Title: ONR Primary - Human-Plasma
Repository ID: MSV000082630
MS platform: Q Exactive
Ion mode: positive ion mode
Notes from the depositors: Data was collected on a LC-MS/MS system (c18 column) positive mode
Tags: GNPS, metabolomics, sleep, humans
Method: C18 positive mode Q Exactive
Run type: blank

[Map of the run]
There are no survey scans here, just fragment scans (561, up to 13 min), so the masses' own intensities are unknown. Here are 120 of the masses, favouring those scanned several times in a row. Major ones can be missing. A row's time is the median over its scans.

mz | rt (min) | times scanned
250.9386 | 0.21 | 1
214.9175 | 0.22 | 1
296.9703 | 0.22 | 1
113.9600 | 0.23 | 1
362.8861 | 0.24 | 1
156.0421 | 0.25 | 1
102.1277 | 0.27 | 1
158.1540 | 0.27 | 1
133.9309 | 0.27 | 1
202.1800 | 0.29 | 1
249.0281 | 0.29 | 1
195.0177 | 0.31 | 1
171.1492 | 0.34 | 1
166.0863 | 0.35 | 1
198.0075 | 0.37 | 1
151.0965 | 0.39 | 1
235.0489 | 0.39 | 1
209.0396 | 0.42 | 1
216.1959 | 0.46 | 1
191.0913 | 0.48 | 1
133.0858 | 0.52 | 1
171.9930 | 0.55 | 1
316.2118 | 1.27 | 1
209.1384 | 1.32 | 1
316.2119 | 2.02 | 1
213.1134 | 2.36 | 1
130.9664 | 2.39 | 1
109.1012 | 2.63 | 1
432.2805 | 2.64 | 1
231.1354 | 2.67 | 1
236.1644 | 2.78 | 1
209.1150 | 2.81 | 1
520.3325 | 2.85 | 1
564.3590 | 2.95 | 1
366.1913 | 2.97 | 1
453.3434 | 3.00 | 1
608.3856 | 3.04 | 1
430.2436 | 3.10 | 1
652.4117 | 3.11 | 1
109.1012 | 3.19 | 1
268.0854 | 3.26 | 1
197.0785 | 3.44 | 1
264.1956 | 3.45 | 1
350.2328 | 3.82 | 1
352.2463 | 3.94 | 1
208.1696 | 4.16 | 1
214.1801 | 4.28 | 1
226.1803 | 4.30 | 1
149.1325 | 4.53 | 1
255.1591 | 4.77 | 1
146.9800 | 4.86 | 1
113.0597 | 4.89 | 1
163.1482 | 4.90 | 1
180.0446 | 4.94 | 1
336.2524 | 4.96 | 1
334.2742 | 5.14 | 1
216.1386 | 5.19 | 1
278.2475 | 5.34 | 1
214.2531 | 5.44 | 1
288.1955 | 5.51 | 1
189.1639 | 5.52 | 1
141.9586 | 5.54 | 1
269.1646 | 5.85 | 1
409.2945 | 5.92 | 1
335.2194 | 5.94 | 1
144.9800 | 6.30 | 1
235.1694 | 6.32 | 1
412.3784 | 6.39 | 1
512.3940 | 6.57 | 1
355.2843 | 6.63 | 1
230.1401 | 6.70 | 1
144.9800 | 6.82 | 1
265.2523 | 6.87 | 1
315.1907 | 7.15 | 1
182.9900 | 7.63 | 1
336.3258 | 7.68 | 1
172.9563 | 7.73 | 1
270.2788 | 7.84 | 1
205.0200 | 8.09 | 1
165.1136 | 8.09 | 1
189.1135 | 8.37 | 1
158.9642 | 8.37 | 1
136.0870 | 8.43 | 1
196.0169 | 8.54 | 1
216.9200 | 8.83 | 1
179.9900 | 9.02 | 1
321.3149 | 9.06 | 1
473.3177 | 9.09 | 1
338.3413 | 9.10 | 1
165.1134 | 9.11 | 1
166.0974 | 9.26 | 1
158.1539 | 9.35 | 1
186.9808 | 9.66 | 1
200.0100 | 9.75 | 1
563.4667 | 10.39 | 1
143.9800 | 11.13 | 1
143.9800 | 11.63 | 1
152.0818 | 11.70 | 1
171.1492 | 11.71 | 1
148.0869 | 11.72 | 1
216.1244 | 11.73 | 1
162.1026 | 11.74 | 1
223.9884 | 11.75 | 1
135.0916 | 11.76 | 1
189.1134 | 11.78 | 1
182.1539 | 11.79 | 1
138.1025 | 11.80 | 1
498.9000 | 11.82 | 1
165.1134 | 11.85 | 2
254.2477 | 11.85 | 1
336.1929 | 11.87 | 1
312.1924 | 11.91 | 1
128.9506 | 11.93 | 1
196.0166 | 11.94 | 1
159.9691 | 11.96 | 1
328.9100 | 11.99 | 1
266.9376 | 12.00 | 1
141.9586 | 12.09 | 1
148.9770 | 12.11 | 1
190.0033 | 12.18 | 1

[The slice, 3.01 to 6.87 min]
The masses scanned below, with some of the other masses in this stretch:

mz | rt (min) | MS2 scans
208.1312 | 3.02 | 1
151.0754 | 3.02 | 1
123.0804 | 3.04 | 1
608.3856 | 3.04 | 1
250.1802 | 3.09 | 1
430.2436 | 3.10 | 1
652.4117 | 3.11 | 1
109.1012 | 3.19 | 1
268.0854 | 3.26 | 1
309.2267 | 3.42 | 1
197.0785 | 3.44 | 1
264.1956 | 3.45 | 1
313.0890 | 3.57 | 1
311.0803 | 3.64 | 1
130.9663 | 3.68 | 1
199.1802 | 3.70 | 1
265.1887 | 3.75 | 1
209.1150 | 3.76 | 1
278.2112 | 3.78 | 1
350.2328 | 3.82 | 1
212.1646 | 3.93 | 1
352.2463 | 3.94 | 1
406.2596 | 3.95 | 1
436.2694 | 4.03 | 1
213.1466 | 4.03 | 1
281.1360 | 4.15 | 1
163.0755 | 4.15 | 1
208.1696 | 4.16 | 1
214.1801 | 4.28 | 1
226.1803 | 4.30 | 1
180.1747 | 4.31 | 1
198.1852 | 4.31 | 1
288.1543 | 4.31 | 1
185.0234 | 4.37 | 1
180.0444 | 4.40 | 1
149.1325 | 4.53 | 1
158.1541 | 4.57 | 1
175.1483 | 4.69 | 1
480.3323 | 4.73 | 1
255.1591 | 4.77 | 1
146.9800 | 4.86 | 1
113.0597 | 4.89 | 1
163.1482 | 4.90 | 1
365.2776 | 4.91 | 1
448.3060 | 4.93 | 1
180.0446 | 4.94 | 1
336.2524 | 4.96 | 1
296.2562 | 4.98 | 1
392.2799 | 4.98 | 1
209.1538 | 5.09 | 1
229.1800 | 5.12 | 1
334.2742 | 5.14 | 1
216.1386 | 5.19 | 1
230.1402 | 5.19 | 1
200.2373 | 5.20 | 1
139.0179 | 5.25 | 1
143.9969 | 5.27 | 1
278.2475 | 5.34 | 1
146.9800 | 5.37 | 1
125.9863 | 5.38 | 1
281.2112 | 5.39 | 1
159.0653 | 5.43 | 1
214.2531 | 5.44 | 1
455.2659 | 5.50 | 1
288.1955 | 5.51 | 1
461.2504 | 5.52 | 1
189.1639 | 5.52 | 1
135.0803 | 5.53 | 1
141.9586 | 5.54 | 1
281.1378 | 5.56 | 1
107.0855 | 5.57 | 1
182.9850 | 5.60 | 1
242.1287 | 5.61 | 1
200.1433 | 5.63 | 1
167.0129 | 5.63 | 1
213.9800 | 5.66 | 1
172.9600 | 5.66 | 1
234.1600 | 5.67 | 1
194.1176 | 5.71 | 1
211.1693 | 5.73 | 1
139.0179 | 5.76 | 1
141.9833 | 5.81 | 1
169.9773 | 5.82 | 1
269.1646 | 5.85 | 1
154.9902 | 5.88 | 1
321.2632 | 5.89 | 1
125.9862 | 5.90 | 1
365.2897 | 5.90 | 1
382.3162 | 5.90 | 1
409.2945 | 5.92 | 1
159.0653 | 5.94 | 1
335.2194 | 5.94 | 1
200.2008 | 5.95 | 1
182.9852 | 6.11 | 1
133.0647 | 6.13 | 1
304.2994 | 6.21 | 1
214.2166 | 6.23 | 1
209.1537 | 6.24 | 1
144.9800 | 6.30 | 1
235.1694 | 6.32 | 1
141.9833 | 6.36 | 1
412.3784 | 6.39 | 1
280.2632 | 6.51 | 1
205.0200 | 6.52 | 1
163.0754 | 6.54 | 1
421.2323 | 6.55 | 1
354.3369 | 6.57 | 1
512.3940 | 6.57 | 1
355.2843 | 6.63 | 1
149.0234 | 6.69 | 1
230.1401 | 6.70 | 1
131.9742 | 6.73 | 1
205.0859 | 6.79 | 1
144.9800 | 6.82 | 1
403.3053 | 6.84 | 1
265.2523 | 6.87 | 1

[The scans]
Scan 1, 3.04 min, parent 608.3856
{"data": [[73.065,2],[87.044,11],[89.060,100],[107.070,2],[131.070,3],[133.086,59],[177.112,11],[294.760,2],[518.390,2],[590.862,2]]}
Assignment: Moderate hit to HO-PEG13-OH, OCCOCCOCCOCCOCCOCCOCCOCCOCCOCCOCCOCCOCCO; C26H54O14 as [M+NH4]+. The formula is firmer than the structure.
Peak formulas, by exact mass:
- 177.112 C8H17O4+
- 133.086 C6H13O3+
- 89.060 C4H9O2+
- 87.044 C4H7O2+
- 73.065 C4H9O+

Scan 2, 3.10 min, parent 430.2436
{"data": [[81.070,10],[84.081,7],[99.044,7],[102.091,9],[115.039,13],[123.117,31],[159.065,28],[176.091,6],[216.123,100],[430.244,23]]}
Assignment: Composition C21H36NO8+; not identified further. Likely class: Carboxylic acids and derivatives.
Peak formulas, by exact mass:
- 430.244 C21H36NO8+ (precursor)
- 216.123 C10H18NO4+
- 176.091 C7H14NO4+
- 159.065 C7H11O4+
- 123.117 C9H15+
- 115.039 C5H7O3+
- 102.091 C5H12NO+
- 99.044 C5H7O2+
- 84.081 C5H10N+
- 81.070 C6H9+

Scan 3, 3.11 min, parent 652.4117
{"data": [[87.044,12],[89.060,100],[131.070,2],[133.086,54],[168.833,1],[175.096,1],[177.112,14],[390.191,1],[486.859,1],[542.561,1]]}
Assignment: Tentative: HO-PEG14-OH (C28H58O15, [M+NH4]+), OCCOCCOCCOCCOCCOCCOCCOCCOCCOCCOCCOCCOCCOCCO, or a close isomer.
Peak formulas, by exact mass:
- 177.112 C8H17O4+
- 175.096 C8H15O4+
- 133.086 C6H13O3+
- 131.070 C6H11O3+
- 89.060 C4H9O2+
- 87.044 C4H7O2+

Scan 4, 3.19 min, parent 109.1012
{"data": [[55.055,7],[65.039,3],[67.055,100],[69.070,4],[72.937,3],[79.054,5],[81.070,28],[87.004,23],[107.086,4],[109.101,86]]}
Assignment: Composition C8H13+; not identified further.
Peak formulas, by exact mass:
- 109.101 C8H13+ (precursor)
- 81.070 C6H9+ (loss of C2H4)
- 79.054 C6H7+ (loss of C2H6)
- 69.070 C5H9+ (loss of C3H4)
- 67.055 C5H7+ (loss of C3H6)
- 55.055 C4H7+ (loss of C4H6)

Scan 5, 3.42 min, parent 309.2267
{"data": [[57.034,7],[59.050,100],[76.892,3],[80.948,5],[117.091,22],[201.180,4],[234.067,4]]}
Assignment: Likely formula C15H32O6 ([M+H]+, ion C15H33O6+). Likely class: Organooxygen compounds.
Ranked candidates for C15H32O6 [M+H]+:
- PPG (5), CC(O)COC(C)COC(C)COC(C)COC(C)CO (0.28)
- CC(O)COCC(C)OC(C)COCC(C)OC(C)CO (0.08)
- CC(O)COC(C)COCC(C)OCC(C)OCC(C)O (0.04)
- OCCCOCCCOCCCOCCCOCCCO (0.03)
- other (0.57)
Peak formulas, by exact mass:
- 117.091 C6H13O2+
- 59.050 C3H7O+
- 57.034 C3H5O+

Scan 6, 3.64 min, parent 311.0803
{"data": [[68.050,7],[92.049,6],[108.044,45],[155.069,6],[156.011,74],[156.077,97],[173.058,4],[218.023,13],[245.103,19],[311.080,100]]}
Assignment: Putatively Sulfadimethoxine (C12H14N4O4S, [M+H]+): COc1cc(NS(=O)(=O)c2ccc(N)cc2)nc(OC)n1 Alternative with the same formula: Sulfadoxine (COc1ncnc(NS(=O)(=O)c2ccc(N)cc2)c1OC). Belongs to Benzene and substituted derivatives.
Peak formulas, by exact mass:
- 311.080 C12H15N4O4S+ (precursor)
- 245.103 C12H13N4O2+ (loss of H2O2S)
- 218.023 C6H8N3O4S+ (loss of C6H7N)
- 156.077 C6H10N3O2+
- 156.011 C6H6NO2S+
- 108.044 C6H6NO+
- 92.049 C6H6N+

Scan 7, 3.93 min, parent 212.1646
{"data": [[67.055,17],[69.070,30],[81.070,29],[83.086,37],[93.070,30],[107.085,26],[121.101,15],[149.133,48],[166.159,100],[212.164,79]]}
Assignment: Composition C12H22NO2+; not identified further.
Peak formulas, by exact mass:
- 212.164 C12H22NO2+ (precursor)
- 166.159 C11H20N+ (loss of CH2O2)
- 149.133 C11H17+ (loss of CH5NO2)
- 121.101 C9H13+ (loss of C3H9NO2)
- 107.085 C8H11+
- 93.070 C7H9+
- 83.086 C6H11+
- 81.070 C6H9+
- 69.070 C5H9+
- 67.055 C5H7+

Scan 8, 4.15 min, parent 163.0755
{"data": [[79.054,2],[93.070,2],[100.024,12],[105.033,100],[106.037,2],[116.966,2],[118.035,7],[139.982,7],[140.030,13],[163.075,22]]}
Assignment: Composition C10H11O2+; not identified further.
Ranked candidates:
- 3-hydroxypropyl benzoate, O=C(OCCCO)c1ccccc1 as [M+H-H2O]+ (0.05)
- Benzoylacetone, CC(=O)CC(=O)c1ccccc1 as [M+H]+ (0.05)
- Allyl benzoate, C=CCOC(=O)c1ccccc1 as [M+H]+ (0.04)
- other (0.86)
Peak formulas, by exact mass:
- 163.075 C10H11O2+ (precursor)
- 105.033 C7H5O+ (loss of C3H6O)

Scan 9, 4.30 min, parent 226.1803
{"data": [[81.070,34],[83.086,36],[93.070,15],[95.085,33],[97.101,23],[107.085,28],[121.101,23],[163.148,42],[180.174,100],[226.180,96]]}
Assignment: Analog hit: FA 13:1;O2 | [M+H-H2O]+ | delta -0.9840 | +HN -O. Ion formula C13H24NO2+. Suggests O replaced by NH (such as acid to amide). The link is tentative.
Peak formulas, by exact mass:
- 226.180 C13H24NO2+ (precursor)
- 180.174 C12H22N+ (loss of CH2O2)
- 163.148 C12H19+ (loss of CH5NO2)
- 121.101 C9H13+
- 107.085 C8H11+
- 97.101 C7H13+
- 95.085 C7H11+
- 93.070 C7H9+
- 83.086 C6H11+
- 81.070 C6H9+

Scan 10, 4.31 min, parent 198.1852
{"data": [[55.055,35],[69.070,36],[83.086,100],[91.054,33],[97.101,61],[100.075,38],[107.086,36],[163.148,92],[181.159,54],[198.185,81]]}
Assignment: Composition C12H24NO+; not identified further. Likely class: Fatty Acyls.
Ranked candidates for C12H25NO2 [M+H-H2O]+:
- 3-hydroxydodecanamide, CCCCCCCCCC(O)CC(N)=O (0.07)
- CCCCCCC(O)CCCCC(N)=O (in silico) (0.03)
- other (0.90)
Peak formulas, by exact mass:
- 198.185 C12H24NO+ (precursor)
- 181.159 C12H21O+ (loss of NH3)
- 163.148 C12H19+ (loss of H2O + NH3)
- 107.086 C8H11+
- 100.075 C5H10NO+ (loss of C7H14)
- 97.101 C7H13+
- 91.054 C7H7+
- 83.086 C6H11+
- 69.070 C5H9+
- 55.055 C4H7+

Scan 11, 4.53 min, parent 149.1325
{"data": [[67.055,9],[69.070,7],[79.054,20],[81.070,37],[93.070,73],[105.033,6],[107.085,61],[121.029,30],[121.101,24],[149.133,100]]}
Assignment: Composition C11H17+; not identified further.
Peak formulas, by exact mass:
- 149.133 C11H17+ (precursor)
- 121.101 C9H13+ (loss of C2H4)
- 107.085 C8H11+ (loss of C3H6)
- 93.070 C7H9+ (loss of C4H8)
- 81.070 C6H9+ (loss of C5H8)
- 79.054 C6H7+ (loss of C5H10)
- 69.070 C5H9+ (loss of C6H8)
- 67.055 C5H7+ (loss of C6H10)

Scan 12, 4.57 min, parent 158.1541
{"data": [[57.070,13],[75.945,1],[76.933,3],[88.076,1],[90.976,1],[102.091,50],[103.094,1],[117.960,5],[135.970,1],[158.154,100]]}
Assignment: Likely formula C9H19NO ([M+H]+, ion C9H20NO+).
Peak formulas, by exact mass:
- 158.154 C9H20NO+ (precursor)
- 102.091 C5H12NO+ (loss of C4H8)
- 57.070 C4H9+

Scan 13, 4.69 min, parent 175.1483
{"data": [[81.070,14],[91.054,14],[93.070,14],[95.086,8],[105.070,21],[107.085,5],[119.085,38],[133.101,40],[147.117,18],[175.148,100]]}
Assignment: Composition C13H19+; not identified further.
Ranked candidates for C13H20O [M+H-H2O]+:
- 2,5,5-trimethyl-1,3,6,7-tetrahydronaphthalen-2-ol, CC1(O)CC=C2C(=CCCC2(C)C)C1 (0.12)
- CC1=CC2=CC(O)CC(C)(C)C2CC1 (in silico) (0.03)
- other (0.85)
Peak formulas, by exact mass:
- 175.148 C13H19+ (precursor)
- 147.117 C11H15+ (loss of C2H4)
- 133.101 C10H13+ (loss of C3H6)
- 119.085 C9H11+ (loss of C4H8)
- 107.085 C8H11+ (loss of C5H8)
- 105.070 C8H9+ (loss of C5H10)
- 95.086 C7H11+ (loss of C6H8)
- 93.070 C7H9+ (loss of C6H10)
- 91.054 C7H7+ (loss of C6H12)
- 81.070 C6H9+ (loss of C7H10)

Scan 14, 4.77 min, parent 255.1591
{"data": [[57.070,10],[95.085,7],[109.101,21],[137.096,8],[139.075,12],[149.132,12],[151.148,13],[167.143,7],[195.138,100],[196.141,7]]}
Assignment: Likely formula C14H22O4 ([M+H]+, ion C14H23O4+).
Peak formulas, by exact mass:
- 195.138 C12H19O2+ (loss of C2H4O2)
- 167.143 C11H19O+ (loss of C3H4O3)
- 151.148 C11H19+
- 149.132 C11H17+
- 139.075 C8H11O2+
- 137.096 C9H13O+
- 109.101 C8H13+
- 95.085 C7H11+
- 57.070 C4H9+

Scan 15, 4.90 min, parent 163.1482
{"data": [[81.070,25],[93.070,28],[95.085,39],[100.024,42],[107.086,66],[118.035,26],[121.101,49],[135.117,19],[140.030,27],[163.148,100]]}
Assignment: Composition C12H19+; not identified further.
Peak formulas, by exact mass:
- 163.148 C12H19+ (precursor)
- 135.117 C10H15+ (loss of C2H4)
- 121.101 C9H13+ (loss of C3H6)
- 107.086 C8H11+ (loss of C4H8)
- 95.085 C7H11+ (loss of C5H8)
- 93.070 C7H9+ (loss of C5H10)
- 81.070 C6H9+ (loss of C6H10)

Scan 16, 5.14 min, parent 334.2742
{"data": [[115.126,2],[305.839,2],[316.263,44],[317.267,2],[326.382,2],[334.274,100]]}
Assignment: Composition C21H36NO2+; not identified further.
Ranked candidates for C21H35NO2 [M+H]+:
- Preubetain H, CC(O)CCCCCCCC1CC(O)C(Cc2ccccc2)N1C (0.06)
- CC(O)C1CCC2C3CCC4N(C)C(=O)CCC4(C)C3CCC12C (0.04)
- Preubetain K, CCCC(O)CCCCCC1CC(O)C(Cc2ccccc2)N1C (0.04)
- 5-(4-butylpiperidin-1-yl)-1-(2-methoxyphenyl)pentan-1-ol, CCCCC1CCN(CCCCC(O)c2ccccc2OC)CC1 (0.03)
- other (0.83)
Peak formulas, by exact mass:
- 334.274 C21H36NO2+ (precursor)
- 316.263 C21H34NO+ (loss of H2O)

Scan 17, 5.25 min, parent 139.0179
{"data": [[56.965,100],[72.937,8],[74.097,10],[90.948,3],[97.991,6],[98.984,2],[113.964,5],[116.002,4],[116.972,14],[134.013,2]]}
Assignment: Reads as inorganic or metal-containing ion.

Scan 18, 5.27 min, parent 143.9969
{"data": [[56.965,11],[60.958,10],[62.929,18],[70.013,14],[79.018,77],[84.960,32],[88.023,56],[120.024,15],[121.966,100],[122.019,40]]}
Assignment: Unknown.

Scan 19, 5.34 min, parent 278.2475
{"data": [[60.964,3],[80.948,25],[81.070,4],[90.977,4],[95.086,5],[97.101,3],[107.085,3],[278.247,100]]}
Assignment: Tentative composition C18H32NO+. A better scan would help confirm this.

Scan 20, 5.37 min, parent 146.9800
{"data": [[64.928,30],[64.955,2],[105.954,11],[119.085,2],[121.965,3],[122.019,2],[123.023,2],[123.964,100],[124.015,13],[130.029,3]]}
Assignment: Reads as inorganic or metal-containing ion. A better scan would help confirm this.

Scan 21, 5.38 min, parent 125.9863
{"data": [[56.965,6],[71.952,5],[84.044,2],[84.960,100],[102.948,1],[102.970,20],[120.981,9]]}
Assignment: Likely calcium adduct ion: CaC3H4NO2+.

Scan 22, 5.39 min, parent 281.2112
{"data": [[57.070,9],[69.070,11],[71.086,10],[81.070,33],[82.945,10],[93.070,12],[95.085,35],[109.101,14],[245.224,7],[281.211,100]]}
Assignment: Composition C17H29O3+; not identified further.
Peak formulas, by exact mass:
- 281.211 C17H29O3+ (precursor)
- 109.101 C8H13+
- 95.085 C7H11+
- 93.070 C7H9+
- 81.070 C6H9+
- 71.086 C5H11+
- 69.070 C5H9+
- 57.070 C4H9+

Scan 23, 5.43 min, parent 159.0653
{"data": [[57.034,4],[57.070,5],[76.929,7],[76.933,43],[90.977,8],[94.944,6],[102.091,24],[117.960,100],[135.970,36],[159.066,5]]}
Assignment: Reads as inorganic or metal-containing ion.

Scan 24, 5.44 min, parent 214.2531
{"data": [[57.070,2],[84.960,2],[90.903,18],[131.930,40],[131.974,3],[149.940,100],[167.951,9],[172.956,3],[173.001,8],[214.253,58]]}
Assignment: Tentative composition C14H32N+. Some main peaks are unassigned, so the spectrum may be mixed.

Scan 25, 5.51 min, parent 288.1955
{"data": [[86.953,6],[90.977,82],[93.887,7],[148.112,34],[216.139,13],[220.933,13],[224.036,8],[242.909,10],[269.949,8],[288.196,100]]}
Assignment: Tentative composition C18H26NO2+. A better scan would help confirm this.

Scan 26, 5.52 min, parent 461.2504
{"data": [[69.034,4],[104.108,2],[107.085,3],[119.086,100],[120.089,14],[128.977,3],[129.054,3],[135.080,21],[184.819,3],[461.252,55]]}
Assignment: Tentative composition C24H38NaO7+. A better scan would help confirm this.
Peak formulas, by exact mass:
- 461.252 C24H38NaO7+ (precursor)
- 135.080 C9H11O+
- 119.086 C9H11+
- 69.034 C4H5O+

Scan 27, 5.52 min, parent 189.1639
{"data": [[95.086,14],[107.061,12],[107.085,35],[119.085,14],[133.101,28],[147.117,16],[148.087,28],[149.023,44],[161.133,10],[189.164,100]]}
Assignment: Composition C14H21+; not identified further. A better scan would help confirm this.

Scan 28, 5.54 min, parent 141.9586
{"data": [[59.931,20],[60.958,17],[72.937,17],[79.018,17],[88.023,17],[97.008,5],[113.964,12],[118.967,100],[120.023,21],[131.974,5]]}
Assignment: Reads as inorganic or metal-containing ion.

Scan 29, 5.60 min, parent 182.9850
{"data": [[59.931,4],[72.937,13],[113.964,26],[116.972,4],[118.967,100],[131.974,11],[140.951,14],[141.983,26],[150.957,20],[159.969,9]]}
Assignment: Reads as inorganic or metal-containing ion.

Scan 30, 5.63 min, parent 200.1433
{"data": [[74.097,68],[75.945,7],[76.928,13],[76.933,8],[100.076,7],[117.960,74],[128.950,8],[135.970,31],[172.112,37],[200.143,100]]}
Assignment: Composition C14H18N+; not identified further. A better scan would help confirm this.

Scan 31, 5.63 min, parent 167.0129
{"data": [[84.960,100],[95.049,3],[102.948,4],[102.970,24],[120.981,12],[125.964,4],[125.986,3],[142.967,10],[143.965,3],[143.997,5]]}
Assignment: Reads as inorganic or metal-containing ion.

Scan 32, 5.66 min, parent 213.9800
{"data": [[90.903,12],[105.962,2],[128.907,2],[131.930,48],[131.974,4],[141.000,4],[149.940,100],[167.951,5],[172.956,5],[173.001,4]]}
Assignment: Reads as inorganic or metal-containing ion.

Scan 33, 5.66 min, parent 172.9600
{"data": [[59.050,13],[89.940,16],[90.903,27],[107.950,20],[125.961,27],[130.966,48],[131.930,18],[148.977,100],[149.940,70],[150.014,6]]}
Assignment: Reads as inorganic or metal-containing ion.

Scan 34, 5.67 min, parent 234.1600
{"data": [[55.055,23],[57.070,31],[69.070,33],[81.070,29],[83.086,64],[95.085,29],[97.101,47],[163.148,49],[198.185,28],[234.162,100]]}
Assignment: Tentative formulas, best first: C13H20N3O+ 0.47.

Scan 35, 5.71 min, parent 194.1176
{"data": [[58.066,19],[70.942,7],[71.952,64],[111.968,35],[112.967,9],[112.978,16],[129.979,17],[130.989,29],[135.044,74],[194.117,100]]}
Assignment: Likely formula C11H16NO2 ([M]+, ion C11H16NO2+).

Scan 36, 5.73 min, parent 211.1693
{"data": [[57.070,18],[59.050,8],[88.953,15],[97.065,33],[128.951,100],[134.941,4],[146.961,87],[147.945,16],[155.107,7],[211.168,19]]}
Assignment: Composition C13H23O2+; not identified further. A better scan would help confirm this. Some main peaks are unassigned, so the spectrum may be mixed.

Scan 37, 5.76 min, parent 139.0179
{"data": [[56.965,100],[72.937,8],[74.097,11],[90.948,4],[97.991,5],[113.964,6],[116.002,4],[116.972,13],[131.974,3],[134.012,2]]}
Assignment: Reads as inorganic or metal-containing ion.

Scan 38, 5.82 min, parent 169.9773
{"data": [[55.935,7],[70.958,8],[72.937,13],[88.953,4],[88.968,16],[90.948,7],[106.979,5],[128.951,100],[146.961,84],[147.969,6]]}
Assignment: Reads as inorganic or metal-containing ion.

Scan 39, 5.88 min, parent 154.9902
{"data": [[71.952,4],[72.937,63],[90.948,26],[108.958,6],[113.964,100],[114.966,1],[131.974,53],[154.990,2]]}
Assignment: Reads as inorganic or metal-containing ion.

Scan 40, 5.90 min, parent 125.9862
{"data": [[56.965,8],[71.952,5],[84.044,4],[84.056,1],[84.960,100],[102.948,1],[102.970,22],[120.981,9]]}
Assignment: Likely calcium adduct ion: CaC3H4NO2+.

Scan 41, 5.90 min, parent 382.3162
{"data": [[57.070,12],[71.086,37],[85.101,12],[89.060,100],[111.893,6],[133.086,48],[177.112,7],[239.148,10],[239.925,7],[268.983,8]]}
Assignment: Tentatively 3,6,9,12,15-Pentaoxatetracosan-1-ol, CCCCCCCCCOCCOCCOCCOCCOCCO or a related isomer (C19H40O6, [M+NH4]+). Likely class: Organooxygen compounds.
Ranked candidates for C19H40O6 [M+NH4]+:
- 3,6,9,12,15-Pentaoxatetracosan-1-ol, CCCCCCCCCOCCOCCOCCOCCOCCO (0.37)
- CCC(C)CCCCCOCCOCCOCCOCCOCCO (0.07)
- CCCCCCC(C)COCCOCCOCCOCCOCCO (0.07)
- CCCC(C)CCCCOCCOCCOCCOCCOCCO (0.05)
- CCCCCC(C)CCOCCOCCOCCOCCOCCO (0.05)
- other (0.39)
Peak formulas, by exact mass:
- 239.148 C10H23O6+
- 177.112 C8H17O4+
- 133.086 C6H13O3+
- 89.060 C4H9O2+
- 85.101 C6H13+
- 71.086 C5H11+
- 57.070 C4H9+

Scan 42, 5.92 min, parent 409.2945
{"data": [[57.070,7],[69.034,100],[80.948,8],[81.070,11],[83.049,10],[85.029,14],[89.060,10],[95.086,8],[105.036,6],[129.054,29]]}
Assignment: Composition C24H41O5+; not identified further. A better scan would help confirm this.
Ranked candidates:
- CCCCCC=CCC=CCCCCCCCC(=O)OC1COC2C(O)COC12 as [M+H]+ (0.34)
- CCCCCCC(O)CC=CCCCCCCCC(=O)OC1COC2C(O)COC12 as [M+H-H2O]+ (0.03)
- CCCCCC=CCC=CCCCCCCCC(=O)OCC(O)C1OCC(O)C1O as [M+H-H2O]+ (0.03)
- other (0.60)
Peak formulas, by exact mass:
- 129.054 C6H9O3+
- 95.086 C7H11+
- 85.029 C4H5O2+
- 83.049 C5H7O+
- 81.070 C6H9+
- 69.034 C4H5O+
- 57.070 C4H9+

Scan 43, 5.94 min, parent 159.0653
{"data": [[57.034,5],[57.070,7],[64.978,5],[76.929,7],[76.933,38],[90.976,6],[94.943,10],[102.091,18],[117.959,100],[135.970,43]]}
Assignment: Reads as inorganic or metal-containing ion.

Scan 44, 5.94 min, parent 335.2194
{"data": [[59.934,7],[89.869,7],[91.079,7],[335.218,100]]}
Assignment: Tentative composition C18H32NaO4+.

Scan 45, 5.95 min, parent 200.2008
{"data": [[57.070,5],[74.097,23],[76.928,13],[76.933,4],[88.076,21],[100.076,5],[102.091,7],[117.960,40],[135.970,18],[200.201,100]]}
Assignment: Likely formula C12H25NO ([M+H]+, ion C12H26NO+).

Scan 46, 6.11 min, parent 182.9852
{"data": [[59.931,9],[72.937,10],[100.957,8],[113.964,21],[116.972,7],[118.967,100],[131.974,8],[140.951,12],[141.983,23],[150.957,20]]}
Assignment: Reads as inorganic or metal-containing ion.

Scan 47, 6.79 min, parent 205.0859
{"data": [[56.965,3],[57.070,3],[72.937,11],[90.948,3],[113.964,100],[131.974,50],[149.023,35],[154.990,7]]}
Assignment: Composition C12H13O3+; not identified further. A better scan would help confirm this. Some main peaks are unassigned, so the spectrum may be mixed.

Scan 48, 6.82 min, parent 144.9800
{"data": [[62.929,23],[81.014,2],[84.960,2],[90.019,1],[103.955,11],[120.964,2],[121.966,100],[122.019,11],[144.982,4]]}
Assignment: Reads as inorganic or metal-containing ion.

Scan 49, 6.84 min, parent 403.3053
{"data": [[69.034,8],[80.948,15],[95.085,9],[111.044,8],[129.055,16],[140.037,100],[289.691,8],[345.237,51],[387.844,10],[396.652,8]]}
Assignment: Not annotated.

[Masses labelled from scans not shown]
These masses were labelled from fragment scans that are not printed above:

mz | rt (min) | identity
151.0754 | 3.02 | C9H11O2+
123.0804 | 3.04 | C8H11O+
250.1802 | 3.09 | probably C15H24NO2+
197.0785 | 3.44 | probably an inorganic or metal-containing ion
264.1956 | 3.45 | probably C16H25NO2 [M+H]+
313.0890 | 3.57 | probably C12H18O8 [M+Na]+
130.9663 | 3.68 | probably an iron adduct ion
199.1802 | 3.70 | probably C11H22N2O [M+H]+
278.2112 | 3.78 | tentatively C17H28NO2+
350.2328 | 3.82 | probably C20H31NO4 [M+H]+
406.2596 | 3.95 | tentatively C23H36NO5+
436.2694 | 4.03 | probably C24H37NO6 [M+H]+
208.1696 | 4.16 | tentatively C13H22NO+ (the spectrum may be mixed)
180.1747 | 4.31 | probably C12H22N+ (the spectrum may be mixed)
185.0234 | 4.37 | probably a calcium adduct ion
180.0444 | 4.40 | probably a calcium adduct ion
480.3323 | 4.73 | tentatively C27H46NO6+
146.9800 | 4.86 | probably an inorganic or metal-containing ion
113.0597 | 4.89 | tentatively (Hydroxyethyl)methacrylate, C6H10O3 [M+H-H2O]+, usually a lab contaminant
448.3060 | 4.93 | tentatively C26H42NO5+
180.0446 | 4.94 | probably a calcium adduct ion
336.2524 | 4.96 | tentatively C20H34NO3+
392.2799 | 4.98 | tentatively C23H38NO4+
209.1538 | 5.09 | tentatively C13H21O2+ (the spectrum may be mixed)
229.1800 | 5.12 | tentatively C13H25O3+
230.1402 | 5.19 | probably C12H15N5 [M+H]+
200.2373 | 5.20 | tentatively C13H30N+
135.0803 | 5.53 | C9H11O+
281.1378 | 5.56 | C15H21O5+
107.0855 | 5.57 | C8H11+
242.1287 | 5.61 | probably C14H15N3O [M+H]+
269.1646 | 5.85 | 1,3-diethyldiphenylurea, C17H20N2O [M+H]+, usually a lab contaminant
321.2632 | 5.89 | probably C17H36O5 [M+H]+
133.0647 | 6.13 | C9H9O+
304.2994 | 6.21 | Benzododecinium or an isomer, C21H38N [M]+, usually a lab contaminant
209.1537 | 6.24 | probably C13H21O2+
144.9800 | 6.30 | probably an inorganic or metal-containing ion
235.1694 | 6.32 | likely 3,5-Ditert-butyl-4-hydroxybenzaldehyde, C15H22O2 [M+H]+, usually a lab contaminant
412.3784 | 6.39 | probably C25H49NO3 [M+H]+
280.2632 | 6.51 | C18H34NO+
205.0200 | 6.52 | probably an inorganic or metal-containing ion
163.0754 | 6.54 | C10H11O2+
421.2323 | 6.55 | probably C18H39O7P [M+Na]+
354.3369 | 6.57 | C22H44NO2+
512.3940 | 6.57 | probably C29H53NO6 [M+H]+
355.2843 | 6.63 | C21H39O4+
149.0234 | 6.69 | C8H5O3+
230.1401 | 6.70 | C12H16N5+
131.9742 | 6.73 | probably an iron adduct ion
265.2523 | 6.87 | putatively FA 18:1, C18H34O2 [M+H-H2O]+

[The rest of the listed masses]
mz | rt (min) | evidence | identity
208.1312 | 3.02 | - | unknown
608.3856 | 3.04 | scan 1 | tentatively HO-PEG13-OH or an isomer, C26H54O14 [M+NH4]+, usually a lab contaminant
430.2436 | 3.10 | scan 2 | C21H36NO8+
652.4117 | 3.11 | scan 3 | tentatively HO-PEG14-OH or an isomer, C28H58O15 [M+NH4]+, usually a lab contaminant
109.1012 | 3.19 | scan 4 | C8H13+
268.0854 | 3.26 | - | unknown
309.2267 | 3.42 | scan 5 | probably C15H32O6 [M+H]+
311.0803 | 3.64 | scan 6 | putatively Sulfadimethoxine or an isomer, C12H14N4O4S [M+H]+, often an added standard
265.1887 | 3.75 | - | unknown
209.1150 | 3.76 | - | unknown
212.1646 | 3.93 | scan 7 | C12H22NO2+
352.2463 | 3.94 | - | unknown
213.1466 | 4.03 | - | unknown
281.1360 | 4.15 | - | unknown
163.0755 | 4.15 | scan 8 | C10H11O2+
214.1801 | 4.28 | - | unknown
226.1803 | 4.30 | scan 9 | C13H24NO2+
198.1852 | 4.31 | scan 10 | C12H24NO+
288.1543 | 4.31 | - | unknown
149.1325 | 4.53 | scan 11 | C11H17+
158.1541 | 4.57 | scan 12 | probably C9H19NO [M+H]+
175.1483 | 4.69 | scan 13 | C13H19+
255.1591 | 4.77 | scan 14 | probably C14H22O4 [M+H]+
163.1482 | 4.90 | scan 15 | C12H19+
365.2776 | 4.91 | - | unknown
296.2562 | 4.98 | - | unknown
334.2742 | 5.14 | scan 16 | C21H36NO2+
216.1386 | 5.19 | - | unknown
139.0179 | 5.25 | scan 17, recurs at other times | probably an inorganic or metal-containing ion (perhaps background, or a peak's tail)
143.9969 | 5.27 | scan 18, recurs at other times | unknown (perhaps background, or a peak's tail)
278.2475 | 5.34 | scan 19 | tentatively C18H32NO+
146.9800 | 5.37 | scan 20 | probably an inorganic or metal-containing ion
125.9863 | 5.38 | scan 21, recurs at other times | probably a calcium adduct ion (perhaps background, or a peak's tail)
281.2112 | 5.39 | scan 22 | C17H29O3+
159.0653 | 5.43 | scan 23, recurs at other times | probably an inorganic or metal-containing ion (perhaps background, or a peak's tail)
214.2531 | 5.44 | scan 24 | tentatively C14H32N+ (the spectrum may be mixed)
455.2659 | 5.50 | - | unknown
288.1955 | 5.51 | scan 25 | tentatively C18H26NO2+
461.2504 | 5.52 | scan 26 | tentatively C24H38NaO7+
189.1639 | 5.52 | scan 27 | probably C14H21+
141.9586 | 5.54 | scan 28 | probably an inorganic or metal-containing ion
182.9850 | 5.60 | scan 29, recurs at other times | probably an inorganic or metal-containing ion (perhaps background, or a peak's tail)
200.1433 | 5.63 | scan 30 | probably C14H18N+
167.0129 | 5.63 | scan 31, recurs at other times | probably an inorganic or metal-containing ion (perhaps background, or a peak's tail)
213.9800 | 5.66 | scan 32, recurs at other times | probably an inorganic or metal-containing ion (perhaps background, or a peak's tail)
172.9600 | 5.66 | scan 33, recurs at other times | probably an inorganic or metal-containing ion (perhaps background, or a peak's tail)
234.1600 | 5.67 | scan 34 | unknown
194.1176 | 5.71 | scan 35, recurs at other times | probably C11H16NO2 [M]+ (perhaps background, or a peak's tail)
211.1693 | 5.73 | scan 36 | probably C13H23O2+ (the spectrum may be mixed)
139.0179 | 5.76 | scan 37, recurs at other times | probably an inorganic or metal-containing ion (perhaps background, or a peak's tail)
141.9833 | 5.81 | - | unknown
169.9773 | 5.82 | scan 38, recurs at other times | probably an inorganic or metal-containing ion (perhaps background, or a peak's tail)
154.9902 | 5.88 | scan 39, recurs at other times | probably an inorganic or metal-containing ion (perhaps background, or a peak's tail)
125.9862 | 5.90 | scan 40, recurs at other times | probably a calcium adduct ion (perhaps background, or a peak's tail)
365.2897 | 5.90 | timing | probably [M+H]+ of the molecule that gives 382.3162 (tentatively 3,6,9,12,15-Pentaoxatetracosan-1-ol or an isomer), usually a lab contaminant
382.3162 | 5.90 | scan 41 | tentatively 3,6,9,12,15-Pentaoxatetracosan-1-ol or an isomer, C19H40O6 [M+NH4]+, usually a lab contaminant
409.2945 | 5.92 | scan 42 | probably C24H41O5+
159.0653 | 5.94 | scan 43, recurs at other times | probably an inorganic or metal-containing ion (perhaps background, or a peak's tail)
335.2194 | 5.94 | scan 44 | tentatively C18H32NaO4+
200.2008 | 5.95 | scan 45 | probably C12H25NO [M+H]+
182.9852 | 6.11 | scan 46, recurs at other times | probably an inorganic or metal-containing ion (perhaps background, or a peak's tail)
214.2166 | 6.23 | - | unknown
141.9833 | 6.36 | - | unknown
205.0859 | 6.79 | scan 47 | probably C12H13O3+ (the spectrum may be mixed)
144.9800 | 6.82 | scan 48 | probably an inorganic or metal-containing ion
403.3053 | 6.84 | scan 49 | unknown

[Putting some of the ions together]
- At 5.90 min, 2 masses probably come from one molecule, tentatively 3,6,9,12,15-Pentaoxatetracosan-1-ol or an isomer (C19H40O6), usually a lab contaminant: 382.3162 [M+NH4]+ and 365.2897 [M+H]+.